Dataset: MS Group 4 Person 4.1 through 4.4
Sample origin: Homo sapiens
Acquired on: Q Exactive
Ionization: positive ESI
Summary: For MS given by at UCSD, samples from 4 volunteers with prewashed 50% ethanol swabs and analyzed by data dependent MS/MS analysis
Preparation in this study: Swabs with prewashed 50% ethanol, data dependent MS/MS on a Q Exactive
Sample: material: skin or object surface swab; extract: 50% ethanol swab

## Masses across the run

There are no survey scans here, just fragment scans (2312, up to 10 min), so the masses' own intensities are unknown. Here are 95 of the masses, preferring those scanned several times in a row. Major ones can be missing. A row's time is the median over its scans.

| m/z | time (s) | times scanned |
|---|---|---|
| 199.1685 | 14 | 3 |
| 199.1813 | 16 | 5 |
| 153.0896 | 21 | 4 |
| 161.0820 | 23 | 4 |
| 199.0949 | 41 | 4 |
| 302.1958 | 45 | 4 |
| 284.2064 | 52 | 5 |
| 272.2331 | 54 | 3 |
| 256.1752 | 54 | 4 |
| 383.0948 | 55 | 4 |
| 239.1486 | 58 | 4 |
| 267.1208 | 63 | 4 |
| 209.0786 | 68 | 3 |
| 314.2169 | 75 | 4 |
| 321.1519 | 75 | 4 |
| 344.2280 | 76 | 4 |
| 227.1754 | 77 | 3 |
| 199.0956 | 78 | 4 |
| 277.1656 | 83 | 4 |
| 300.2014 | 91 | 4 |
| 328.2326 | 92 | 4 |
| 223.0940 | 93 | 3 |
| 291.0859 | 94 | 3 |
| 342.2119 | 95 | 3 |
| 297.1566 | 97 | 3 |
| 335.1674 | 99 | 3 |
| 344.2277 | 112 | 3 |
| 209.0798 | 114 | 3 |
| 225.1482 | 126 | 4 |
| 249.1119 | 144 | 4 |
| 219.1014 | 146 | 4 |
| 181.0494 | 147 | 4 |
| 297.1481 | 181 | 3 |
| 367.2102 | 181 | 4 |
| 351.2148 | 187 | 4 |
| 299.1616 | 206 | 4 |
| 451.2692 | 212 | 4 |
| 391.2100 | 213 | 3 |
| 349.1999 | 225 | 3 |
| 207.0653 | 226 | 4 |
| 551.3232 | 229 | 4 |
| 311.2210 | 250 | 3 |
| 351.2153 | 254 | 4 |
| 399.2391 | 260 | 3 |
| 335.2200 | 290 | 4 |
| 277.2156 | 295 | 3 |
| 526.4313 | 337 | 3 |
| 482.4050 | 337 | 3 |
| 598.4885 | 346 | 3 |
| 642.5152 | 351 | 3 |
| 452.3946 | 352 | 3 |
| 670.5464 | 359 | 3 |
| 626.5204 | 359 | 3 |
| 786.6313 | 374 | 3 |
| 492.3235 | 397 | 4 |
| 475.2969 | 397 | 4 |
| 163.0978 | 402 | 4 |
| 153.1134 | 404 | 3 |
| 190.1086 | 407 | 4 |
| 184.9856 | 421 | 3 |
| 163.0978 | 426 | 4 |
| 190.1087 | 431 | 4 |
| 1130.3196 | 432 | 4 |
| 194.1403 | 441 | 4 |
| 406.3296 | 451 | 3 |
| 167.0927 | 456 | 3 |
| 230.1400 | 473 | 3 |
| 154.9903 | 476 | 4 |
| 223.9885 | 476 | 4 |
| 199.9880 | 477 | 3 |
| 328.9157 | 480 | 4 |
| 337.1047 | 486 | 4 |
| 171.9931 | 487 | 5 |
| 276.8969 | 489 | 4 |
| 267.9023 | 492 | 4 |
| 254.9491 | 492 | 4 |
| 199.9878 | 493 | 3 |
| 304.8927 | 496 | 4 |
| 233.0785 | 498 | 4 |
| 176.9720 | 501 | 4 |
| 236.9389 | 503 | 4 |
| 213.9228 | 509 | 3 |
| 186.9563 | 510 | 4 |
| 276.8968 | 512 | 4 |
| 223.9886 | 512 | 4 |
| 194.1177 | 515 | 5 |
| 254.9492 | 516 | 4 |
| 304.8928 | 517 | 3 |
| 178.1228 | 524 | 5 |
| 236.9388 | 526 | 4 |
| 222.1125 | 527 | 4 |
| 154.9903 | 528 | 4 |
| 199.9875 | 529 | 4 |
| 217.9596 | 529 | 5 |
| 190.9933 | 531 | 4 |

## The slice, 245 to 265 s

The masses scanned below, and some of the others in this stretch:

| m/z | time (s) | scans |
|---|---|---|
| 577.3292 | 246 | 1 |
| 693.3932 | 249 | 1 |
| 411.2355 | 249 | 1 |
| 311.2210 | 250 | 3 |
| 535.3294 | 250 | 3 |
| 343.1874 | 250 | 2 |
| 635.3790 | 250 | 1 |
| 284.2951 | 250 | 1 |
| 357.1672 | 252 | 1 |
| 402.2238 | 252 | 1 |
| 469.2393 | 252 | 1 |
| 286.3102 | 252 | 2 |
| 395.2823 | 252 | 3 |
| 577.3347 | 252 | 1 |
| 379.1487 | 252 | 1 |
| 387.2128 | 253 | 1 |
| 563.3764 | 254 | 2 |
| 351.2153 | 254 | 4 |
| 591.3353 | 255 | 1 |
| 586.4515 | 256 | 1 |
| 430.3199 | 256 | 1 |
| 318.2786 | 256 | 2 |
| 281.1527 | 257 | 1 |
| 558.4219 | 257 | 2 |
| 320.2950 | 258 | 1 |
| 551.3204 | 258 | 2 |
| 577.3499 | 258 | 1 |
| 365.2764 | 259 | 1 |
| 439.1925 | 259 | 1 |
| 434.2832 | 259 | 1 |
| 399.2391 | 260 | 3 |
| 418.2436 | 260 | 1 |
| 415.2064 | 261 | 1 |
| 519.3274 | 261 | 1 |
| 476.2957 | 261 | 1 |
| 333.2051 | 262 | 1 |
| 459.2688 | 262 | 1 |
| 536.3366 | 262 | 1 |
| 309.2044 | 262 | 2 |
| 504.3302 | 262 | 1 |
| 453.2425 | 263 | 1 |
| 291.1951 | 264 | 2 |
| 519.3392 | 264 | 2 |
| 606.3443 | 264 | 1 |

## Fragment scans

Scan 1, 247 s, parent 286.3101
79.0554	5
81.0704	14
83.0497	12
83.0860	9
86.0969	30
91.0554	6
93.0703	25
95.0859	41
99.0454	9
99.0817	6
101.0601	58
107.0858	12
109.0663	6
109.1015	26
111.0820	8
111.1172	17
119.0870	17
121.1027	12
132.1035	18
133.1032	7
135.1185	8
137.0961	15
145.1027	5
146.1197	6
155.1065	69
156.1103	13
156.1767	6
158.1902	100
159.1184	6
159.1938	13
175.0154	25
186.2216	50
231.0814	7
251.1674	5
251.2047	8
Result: Small ions: 158.1902 C10H24N+, 86.0969 C5H12N+, 83.0860 C6H11+, 83.0497 C5H7O+, 81.0704 C6H9+. No confident formula. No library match.

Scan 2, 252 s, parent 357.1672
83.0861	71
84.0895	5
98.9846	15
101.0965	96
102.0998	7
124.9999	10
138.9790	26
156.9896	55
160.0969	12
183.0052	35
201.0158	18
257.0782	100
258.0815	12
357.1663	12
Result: C14H30O8P+; most likely C14H29O8P as [M+H]+. No structure assigned. Confidence 0.82.
Fragment ions:
83.0861 C6H11+
98.9846 H4O4P+
101.0965 C6H13O+
124.9999 C2H6O4P+
138.9790 C2H4O5P+
156.9896 C2H6O6P+
183.0052 C4H8O6P+
201.0158 C4H10O7P+
257.0782 C8H18O7P+
357.1663 precursor

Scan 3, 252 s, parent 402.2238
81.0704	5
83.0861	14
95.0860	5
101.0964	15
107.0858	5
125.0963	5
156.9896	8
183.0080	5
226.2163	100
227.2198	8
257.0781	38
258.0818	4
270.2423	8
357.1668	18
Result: Losses from the precursor: C2H7N to 357.1668. Small ions: 125.0963 C8H13O+, 101.0964 C6H13O+, 95.0860 C7H11+, 83.0861 C6H11+. No confident formula. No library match.

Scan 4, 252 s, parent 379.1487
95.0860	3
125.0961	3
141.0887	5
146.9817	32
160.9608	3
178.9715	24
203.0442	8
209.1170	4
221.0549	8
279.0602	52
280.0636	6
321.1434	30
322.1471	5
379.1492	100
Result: Elutes with scan 2, and the two masses fit one molecule, C14H29O8P, as [M+H]+ there and [M+Na]+ here. The ion is then C14H29NaO8P+.
Fragment ions:
95.0860 C7H11+
125.0961 C8H13O+
141.0887 C6H14NaO2+
146.9817 C2H5NaO4P+
160.9608 C2H3NaO5P+
178.9715 C2H5NaO6P+
203.0442 C6H13NaO4P+
209.1170 C12H17O3+
221.0549 C6H15NaO5P+
279.0602 C8H17NaO7P+
321.1434 C12H27NaO6P+ loss of C2H2O2
379.1492 precursor
Chance of each structure for C14H29O8P [M+Na]+:
CCCCOCCOP(=O)(OCCOCCCC)OCC(=O)O (in silico) (0.15)
2-bis(hexylperoxy)phosphoryloxyacetic acid, CCCCCCOOP(=O)(OCC(=O)O)OOCCCCCC (0.03)
other (0.82)

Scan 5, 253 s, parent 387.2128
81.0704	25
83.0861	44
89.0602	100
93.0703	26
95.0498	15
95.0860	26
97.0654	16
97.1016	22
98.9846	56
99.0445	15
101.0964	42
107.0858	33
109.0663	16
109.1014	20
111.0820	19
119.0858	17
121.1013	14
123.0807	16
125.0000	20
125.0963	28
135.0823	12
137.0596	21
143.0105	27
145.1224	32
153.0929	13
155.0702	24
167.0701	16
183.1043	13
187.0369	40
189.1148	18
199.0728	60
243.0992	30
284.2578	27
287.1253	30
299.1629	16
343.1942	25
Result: Small ions: 155.0702 C8H11O3+, 145.1224 C8H17O2+, 125.0963 C8H13O+, 123.0807 C8H11O+, 121.1013 C9H13+, 119.0858 C9H11+, 109.1014 C8H13+, 107.0858 C8H11+, 101.0964 C6H13O+, 99.0445 C5H7O2+, 97.1016 C7H13+, 97.0654 C6H9O+, 95.0860 C7H11+, 95.0498 C6H7O+, 93.0703 C7H9+, 89.0602 C4H9O2+, 83.0861 C6H11+, 81.0704 C6H9+. No confident formula. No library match.

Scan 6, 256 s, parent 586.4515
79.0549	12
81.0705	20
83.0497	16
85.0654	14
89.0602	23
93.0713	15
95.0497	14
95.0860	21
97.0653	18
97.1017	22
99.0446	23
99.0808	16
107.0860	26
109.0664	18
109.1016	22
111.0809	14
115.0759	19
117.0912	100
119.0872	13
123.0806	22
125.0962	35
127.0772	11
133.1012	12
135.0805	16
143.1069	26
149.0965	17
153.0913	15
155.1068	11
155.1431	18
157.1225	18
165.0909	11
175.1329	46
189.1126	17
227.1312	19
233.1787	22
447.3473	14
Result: Tentative composition C29H64NO10+. This spectrum alone may not be enough to confirm it. Confidence 0.60.
Fragment ions:
79.0549 C6H7+
81.0705 C6H9+
83.0497 C5H7O+
85.0654 C5H9O+
89.0602 C4H9O2+
95.0497 C6H7O+
95.0860 C7H11+
97.0653 C6H9O+
97.1017 C7H13+
99.0446 C5H7O2+
99.0808 C6H11O+
107.0860 C8H11+
109.1016 C8H13+
111.0809 C7H11O+
115.0759 C6H11O2+
117.0912 C6H13O2+
123.0806 C8H11O+
125.0962 C8H13O+
135.0805 C9H11O+
143.1069 C8H15O2+
149.0965 C10H13O+
153.0913 C9H13O2+
155.1068 C9H15O2+
155.1431 C10H19O+
157.1225 C9H17O2+
165.0909 C10H13O2+
175.1329 C9H19O3+
189.1126 C9H17O4+
227.1312 C15H17NO+•
Chance of each structure for C29H60O10 [M+NH4]+:
CCOCC(C)OCC(C)OCC(C)OCC(C)OCC(C)OCC(C)OCC(C)OCC(C)OCC(C)O (0.19)
CCOC(C)COC(C)COC(C)COC(C)COC(C)COC(C)COC(C)COC(C)COC(C)CO (0.14)
other (0.67)

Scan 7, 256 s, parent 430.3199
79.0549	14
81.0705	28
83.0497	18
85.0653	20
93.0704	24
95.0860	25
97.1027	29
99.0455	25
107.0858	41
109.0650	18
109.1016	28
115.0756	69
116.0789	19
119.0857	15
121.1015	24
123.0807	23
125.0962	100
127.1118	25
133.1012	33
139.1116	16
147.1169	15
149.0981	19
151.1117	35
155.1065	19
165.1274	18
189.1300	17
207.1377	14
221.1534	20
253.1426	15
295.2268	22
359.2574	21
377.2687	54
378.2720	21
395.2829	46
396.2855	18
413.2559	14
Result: Losses from the precursor: H2O + NH3 to 395.2829. Small ions: 165.1274 C11H17O+, 155.1065 C9H15O2+, 151.1117 C10H15O+, 147.1169 C11H15+, 139.1116 C9H15O+, 127.1118 C8H15O+, 125.0962 C8H13O+, 123.0807 C8H11O+, 121.1015 C9H13+, 119.0857 C9H11+, 115.0756 C6H11O2+, 109.1016 C8H13+, 109.0650 C7H9O+, 107.0858 C8H11+, 95.0860 C7H11+, 93.0704 C7H9+, 85.0653 C5H9O+, 83.0497 C5H7O+, 81.0705 C6H9+, 79.0549 C6H7+. No confident formula. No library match.

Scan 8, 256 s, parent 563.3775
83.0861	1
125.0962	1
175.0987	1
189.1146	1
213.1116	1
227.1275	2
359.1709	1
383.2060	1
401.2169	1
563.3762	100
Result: Tentatively PPG (9), CC(O)COC(C)COC(C)COC(C)COC(C)COC(C)COC(C)COC(C)COC(C)CO (C27H56O10, [M+Na]+). Confidence 0.60. Likely class: Organooxygen compounds. This ion alone may not settle the call.
Fragment ions:
83.0861 C6H11+
125.0962 C8H13O+
213.1116 C11H17O4+
227.1275 C12H19O4+
563.3762 precursor

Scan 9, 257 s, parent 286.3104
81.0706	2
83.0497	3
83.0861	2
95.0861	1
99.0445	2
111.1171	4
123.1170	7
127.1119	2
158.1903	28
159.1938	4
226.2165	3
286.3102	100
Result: Tentative composition C18H40NO+. Confidence 0.82.
Fragment ions:
81.0706 C6H9+
83.0861 C6H11+
95.0861 C7H11+
111.1171 C8H15+
123.1170 C9H15+
127.1119 C8H15O+
158.1903 C10H24N+
286.3102 precursor

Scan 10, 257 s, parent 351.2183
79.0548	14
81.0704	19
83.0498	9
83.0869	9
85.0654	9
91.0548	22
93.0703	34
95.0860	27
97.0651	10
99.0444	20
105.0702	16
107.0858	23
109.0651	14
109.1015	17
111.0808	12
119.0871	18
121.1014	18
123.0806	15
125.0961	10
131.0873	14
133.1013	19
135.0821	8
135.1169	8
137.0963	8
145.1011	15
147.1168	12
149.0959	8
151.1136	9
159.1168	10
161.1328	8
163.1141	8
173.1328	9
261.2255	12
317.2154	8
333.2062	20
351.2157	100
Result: C20H31O5+; most likely C20H30O5 as [M+H]+. No structure assigned. Confidence 0.76.
Fragment ions:
79.0548 C6H7+
81.0704 C6H9+
83.0498 C5H7O+
85.0654 C5H9O+
91.0548 C7H7+
93.0703 C7H9+
95.0860 C7H11+
97.0651 C6H9O+
99.0444 C5H7O2+
105.0702 C8H9+
107.0858 C8H11+
109.0651 C7H9O+
109.1015 C8H13+
111.0808 C7H11O+
121.1014 C9H13+
123.0806 C8H11O+
125.0961 C8H13O+
135.1169 C10H15+
137.0963 C9H13O+
145.1011 C11H13+
147.1168 C11H15+
149.0959 C10H13O+
159.1168 C12H15+
161.1328 C12H17+
173.1328 C13H17+
333.2062 C20H29O4+ loss of H2O
351.2157 precursor

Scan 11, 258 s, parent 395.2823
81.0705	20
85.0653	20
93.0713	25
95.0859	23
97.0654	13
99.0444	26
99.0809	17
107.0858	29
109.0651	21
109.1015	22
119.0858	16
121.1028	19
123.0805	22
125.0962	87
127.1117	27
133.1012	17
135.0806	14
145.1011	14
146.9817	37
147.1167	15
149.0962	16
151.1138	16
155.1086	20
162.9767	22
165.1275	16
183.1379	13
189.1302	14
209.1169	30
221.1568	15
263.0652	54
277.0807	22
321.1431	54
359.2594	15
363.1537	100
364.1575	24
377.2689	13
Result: Small ions: 165.1275 C11H17O+, 149.0962 C10H13O+, 147.1167 C11H15+, 145.1011 C11H13+, 135.0806 C9H11O+, 127.1117 C8H15O+, 125.0962 C8H13O+, 123.0805 C8H11O+, 119.0858 C9H11+, 109.1015 C8H13+, 109.0651 C7H9O+, 107.0858 C8H11+, 99.0809 C6H11O+, 99.0444 C5H7O2+, 97.0654 C6H9O+, 95.0859 C7H11+, 85.0653 C5H9O+, 81.0705 C6H9+. No confident formula. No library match.

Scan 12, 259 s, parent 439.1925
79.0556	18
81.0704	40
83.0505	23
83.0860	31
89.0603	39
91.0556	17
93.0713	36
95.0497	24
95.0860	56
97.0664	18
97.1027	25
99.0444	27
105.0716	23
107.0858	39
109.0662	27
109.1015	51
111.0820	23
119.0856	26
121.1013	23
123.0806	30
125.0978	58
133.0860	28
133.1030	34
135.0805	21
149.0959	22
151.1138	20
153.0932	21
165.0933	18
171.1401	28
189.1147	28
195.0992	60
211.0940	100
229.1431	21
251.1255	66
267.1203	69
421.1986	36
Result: Small ions: 149.0959 C10H13O+, 135.0805 C9H11O+, 123.0806 C8H11O+, 121.1013 C9H13+, 119.0856 C9H11+, 109.1015 C8H13+, 107.0858 C8H11+, 99.0444 C5H7O2+, 95.0860 C7H11+, 95.0497 C6H7O+, 89.0603 C4H9O2+, 83.0860 C6H11+, 81.0704 C6H9+. No confident formula. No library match.

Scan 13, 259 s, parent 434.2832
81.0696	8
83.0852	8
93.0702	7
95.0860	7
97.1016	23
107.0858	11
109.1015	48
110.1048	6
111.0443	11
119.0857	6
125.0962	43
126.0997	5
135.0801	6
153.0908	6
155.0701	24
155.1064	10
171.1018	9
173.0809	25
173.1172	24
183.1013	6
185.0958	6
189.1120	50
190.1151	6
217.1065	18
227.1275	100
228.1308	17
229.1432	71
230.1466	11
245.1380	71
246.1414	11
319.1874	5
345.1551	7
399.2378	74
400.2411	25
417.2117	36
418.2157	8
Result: Small ions: 173.1172 C9H17O3+, 171.1018 C9H15O3+, 155.0701 C8H11O3+, 125.0962 C8H13O+, 119.0857 C9H11+, 111.0443 C6H7O2+, 109.1015 C8H13+, 107.0858 C8H11+, 97.1016 C7H13+, 95.0860 C7H11+, 93.0702 C7H9+, 83.0852 C6H11+, 81.0696 C6H9+. No confident formula. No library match.

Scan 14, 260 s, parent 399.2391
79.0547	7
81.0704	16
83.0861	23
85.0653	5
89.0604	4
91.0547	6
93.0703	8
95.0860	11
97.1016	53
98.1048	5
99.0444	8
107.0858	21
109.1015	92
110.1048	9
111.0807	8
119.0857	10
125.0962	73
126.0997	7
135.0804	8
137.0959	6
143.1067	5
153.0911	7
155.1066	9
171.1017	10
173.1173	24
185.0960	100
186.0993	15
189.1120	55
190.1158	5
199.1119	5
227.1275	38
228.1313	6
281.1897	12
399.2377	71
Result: Tentative composition C21H35O7+. This scan alone may not settle the call. Confidence 0.74.
Fragment ions:
79.0547 C6H7+
81.0704 C6H9+
83.0861 C6H11+
85.0653 C5H9O+
89.0604 C4H9O2+
91.0547 C7H7+
93.0703 C7H9+
95.0860 C7H11+
97.1016 C7H13+
99.0444 C5H7O2+
107.0858 C8H11+
109.1015 C8H13+
111.0807 C7H11O+
119.0857 C9H11+
125.0962 C8H13O+
135.0804 C9H11O+
137.0959 C9H13O+
143.1067 C8H15O2+
153.0911 C9H13O2+
155.1066 C9H15O2+
171.1017 C9H15O3+
173.1173 C9H17O3+
185.0960 C13H13O+
189.1120 C9H17O4+
199.1119 C14H15O+
227.1275 C12H19O4+
281.1897 C20H25O+
399.2377 precursor

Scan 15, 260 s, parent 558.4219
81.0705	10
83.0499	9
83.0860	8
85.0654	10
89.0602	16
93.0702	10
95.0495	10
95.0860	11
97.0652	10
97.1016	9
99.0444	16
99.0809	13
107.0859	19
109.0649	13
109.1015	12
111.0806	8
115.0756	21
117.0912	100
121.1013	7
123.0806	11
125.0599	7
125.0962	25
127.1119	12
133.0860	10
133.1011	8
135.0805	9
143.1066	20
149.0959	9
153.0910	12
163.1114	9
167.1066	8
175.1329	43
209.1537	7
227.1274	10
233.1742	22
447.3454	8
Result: Comes out with scan 8, and together they fit one molecule, C27H56O10, as [M+Na]+ there and [M+NH4]+ here. [M+NH4]+ of C27H56O10, probably PPG (9), CC(O)COC(C)COC(C)COC(C)COC(C)COC(C)COC(C)COC(C)COC(C)CO. Confidence 0.80.
Fragment ions:
81.0705 C6H9+
83.0499 C5H7O+
83.0860 C6H11+
85.0654 C5H9O+
89.0602 C4H9O2+
93.0702 C7H9+
95.0495 C6H7O+
95.0860 C7H11+
97.0652 C6H9O+
97.1016 C7H13+
99.0444 C5H7O2+
99.0809 C6H11O+
107.0859 C8H11+
109.0649 C7H9O+
109.1015 C8H13+
111.0806 C7H11O+
115.0756 C6H11O2+
117.0912 C6H13O2+
121.1013 C9H13+
123.0806 C8H11O+
125.0599 C7H9O2+
125.0962 C8H13O+
127.1119 C8H15O+
135.0805 C9H11O+
143.1066 C8H15O2+
149.0959 C10H13O+
153.0910 C9H13O2+
163.1114 C11H15O+
167.1066 C10H15O2+
175.1329 C9H19O3+
209.1537 C13H21O2+
227.1274 C12H19O4+
233.1742 C12H25O4+
Chance of each structure for C27H56O10 [M+NH4]+:
PPG (9), CC(O)COC(C)COC(C)COC(C)COC(C)COC(C)COC(C)COC(C)COC(C)CO (0.80)
other (0.20)

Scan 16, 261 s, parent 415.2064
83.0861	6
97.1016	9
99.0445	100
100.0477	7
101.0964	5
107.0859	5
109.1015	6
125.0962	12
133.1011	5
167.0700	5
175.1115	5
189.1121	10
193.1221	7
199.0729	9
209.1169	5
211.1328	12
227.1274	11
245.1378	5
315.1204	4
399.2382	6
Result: Small ions: 125.0962 C8H13O+, 109.1015 C8H13+, 107.0859 C8H11+, 99.0445 C5H7O2+, 97.1016 C7H13+, 83.0861 C6H11+. No confident formula. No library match.

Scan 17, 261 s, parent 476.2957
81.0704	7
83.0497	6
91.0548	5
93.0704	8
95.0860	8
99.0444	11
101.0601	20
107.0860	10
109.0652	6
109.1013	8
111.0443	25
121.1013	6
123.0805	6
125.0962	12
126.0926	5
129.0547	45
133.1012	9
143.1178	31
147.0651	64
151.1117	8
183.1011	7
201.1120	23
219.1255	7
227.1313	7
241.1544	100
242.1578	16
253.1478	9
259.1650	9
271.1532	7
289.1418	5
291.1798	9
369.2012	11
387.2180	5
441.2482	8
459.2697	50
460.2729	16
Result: Losses from the precursor: NH3 to 459.2697. Formula candidates: C22H42N3O8+ 0.85. Under C22H42N3O8+: assigned product ions: 459.2697 C22H39N2O8+, 291.1798 C14H27O6+, 259.1650 C12H23N2O4+, 241.1544 C12H21N2O3+, 201.1120 C10H17O4+, 183.1011 C10H15O3+, 151.1117 C10H15O+, 147.0651 C6H11O4+, 143.1178 C7H15N2O+, 129.0547 C6H9O3+, 125.0962 C8H13O+, 123.0805 C8H11O+, 121.1013 C9H13+, 111.0443 C6H7O2+, 109.1013 C8H13+, 109.0652 C7H9O+, 107.0860 C8H11+, 101.0601 C5H9O2+, 99.0444 C5H7O2+, 95.0860 C7H11+, 93.0704 C7H9+, 91.0548 C7H7+, 83.0497 C5H7O+, 81.0704 C6H9+. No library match.

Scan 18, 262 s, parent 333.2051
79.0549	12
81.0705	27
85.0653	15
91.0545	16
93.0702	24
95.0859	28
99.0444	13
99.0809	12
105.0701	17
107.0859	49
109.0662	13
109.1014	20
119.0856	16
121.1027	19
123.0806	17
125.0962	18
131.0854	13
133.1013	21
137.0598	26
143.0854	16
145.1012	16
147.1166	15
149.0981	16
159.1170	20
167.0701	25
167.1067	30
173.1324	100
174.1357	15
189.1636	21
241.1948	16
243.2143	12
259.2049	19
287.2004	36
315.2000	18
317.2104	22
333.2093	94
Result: Losses from the precursor: CH2O2 to 287.2004, C2H2O3 to 259.2049. Formula candidates: C20H29O4+ 0.89. Under C20H29O4+: assigned ions: 287.2004 C19H27O2+, 259.2049 C18H27O+, 241.1948 C18H25+, 189.1636 C14H21+, 173.1324 C13H17+, 167.1067 C10H15O2+, 167.0701 C9H11O3+, 159.1170 C12H15+, 147.1166 C11H15+, 145.1012 C11H13+, 143.0854 C11H11+, 137.0598 C8H9O2+, 131.0854 C10H11+, 125.0962 C8H13O+, 123.0806 C8H11O+, 119.0856 C9H11+, 109.1014 C8H13+, 107.0859 C8H11+, 105.0701 C8H9+, 99.0809 C6H11O+, 99.0444 C5H7O2+, 95.0859 C7H11+, 93.0702 C7H9+, 91.0545 C7H7+, 85.0653 C5H9O+, 81.0705 C6H9+, 79.0549 C6H7+. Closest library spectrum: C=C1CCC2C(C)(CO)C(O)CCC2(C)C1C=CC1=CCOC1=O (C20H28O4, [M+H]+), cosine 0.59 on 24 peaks; too weak to name it. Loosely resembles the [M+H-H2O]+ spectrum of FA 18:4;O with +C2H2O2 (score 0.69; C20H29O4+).

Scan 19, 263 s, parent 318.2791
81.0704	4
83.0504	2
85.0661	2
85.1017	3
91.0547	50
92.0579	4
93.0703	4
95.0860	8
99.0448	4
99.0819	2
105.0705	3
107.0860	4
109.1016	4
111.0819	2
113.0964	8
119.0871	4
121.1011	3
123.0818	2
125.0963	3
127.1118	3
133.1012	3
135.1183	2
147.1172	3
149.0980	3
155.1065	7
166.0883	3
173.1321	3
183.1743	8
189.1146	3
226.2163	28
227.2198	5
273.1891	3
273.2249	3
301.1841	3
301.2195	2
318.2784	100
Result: C21H36NO+; most likely C21H36NO as [M]+. No structure assigned. Confidence 0.83.
Fragment ions:
81.0704 C6H9+
85.1017 C6H13+
91.0547 C7H7+
93.0703 C7H9+
95.0860 C7H11+
105.0705 C8H9+
107.0860 C8H11+
109.1016 C8H13+
113.0964 C7H13O+
121.1011 C9H13+
125.0963 C8H13O+
127.1118 C8H15O+
147.1172 C11H15+
173.1321 C13H17+
183.1743 C12H23O+
226.2163 C14H28NO+ loss of C7H8
318.2784 precursor
Chance of each structure for C21H36NO [M]+:
CC(=O)CCCCCCCCCC[N+](C)(C)Cc1ccccc1 (in silico) (0.10)
other (0.90)

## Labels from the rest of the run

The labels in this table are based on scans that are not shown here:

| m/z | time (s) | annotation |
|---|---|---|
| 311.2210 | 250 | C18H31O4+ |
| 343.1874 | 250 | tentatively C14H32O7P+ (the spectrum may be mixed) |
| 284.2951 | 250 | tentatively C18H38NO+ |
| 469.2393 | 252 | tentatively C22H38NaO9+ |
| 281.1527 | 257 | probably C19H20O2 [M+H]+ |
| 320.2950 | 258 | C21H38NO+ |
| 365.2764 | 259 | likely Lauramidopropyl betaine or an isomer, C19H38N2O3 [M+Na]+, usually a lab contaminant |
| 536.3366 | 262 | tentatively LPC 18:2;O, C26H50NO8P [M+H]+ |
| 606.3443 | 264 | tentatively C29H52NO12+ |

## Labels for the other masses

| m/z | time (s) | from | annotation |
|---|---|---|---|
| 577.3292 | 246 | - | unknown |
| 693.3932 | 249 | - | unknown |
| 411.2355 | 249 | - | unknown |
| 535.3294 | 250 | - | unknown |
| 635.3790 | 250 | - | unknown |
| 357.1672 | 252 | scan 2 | probably C14H29O8P [M+H]+ |
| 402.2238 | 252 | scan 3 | unknown |
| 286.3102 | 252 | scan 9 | tentatively C18H40NO+ |
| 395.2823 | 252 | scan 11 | unknown |
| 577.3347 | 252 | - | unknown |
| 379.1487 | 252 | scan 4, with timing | probably [M+Na]+ of the molecule that gives 357.1672 (C14H29O8P) |
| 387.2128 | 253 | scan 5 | unknown |
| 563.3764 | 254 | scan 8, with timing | probably [M+Na]+ of the molecule that gives 558.4219 (likely PPG (9)), usually a lab contaminant |
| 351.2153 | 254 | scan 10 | probably C20H30O5 [M+H]+ |
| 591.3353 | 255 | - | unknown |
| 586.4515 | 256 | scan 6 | tentatively C29H64NO10+ |
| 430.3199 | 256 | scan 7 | unknown |
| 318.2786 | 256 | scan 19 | probably C21H36NO [M]+ |
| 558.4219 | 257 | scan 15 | likely PPG (9), C27H56O10 [M+NH4]+, usually a lab contaminant |
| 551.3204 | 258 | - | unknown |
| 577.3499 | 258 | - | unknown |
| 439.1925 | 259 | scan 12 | unknown |
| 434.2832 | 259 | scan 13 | unknown |
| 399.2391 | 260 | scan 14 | tentatively C21H35O7+ |
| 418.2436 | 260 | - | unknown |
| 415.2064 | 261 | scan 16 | unknown |
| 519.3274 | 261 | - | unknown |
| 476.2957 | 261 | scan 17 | unknown |
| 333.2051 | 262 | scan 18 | unknown |
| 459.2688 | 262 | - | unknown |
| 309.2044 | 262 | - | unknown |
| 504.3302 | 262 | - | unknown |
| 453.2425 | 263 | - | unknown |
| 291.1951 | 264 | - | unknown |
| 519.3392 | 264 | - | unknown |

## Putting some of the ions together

- At 252 s, 2 masses probably come from one molecule, C14H29O8P: 357.1672 [M+H]+ and 379.1487 [M+Na]+.
- At 257 s, 2 masses probably come from one molecule, likely PPG (9) (C27H56O10), usually a lab contaminant: 558.4219 [M+NH4]+ and 563.3764 [M+Na]+.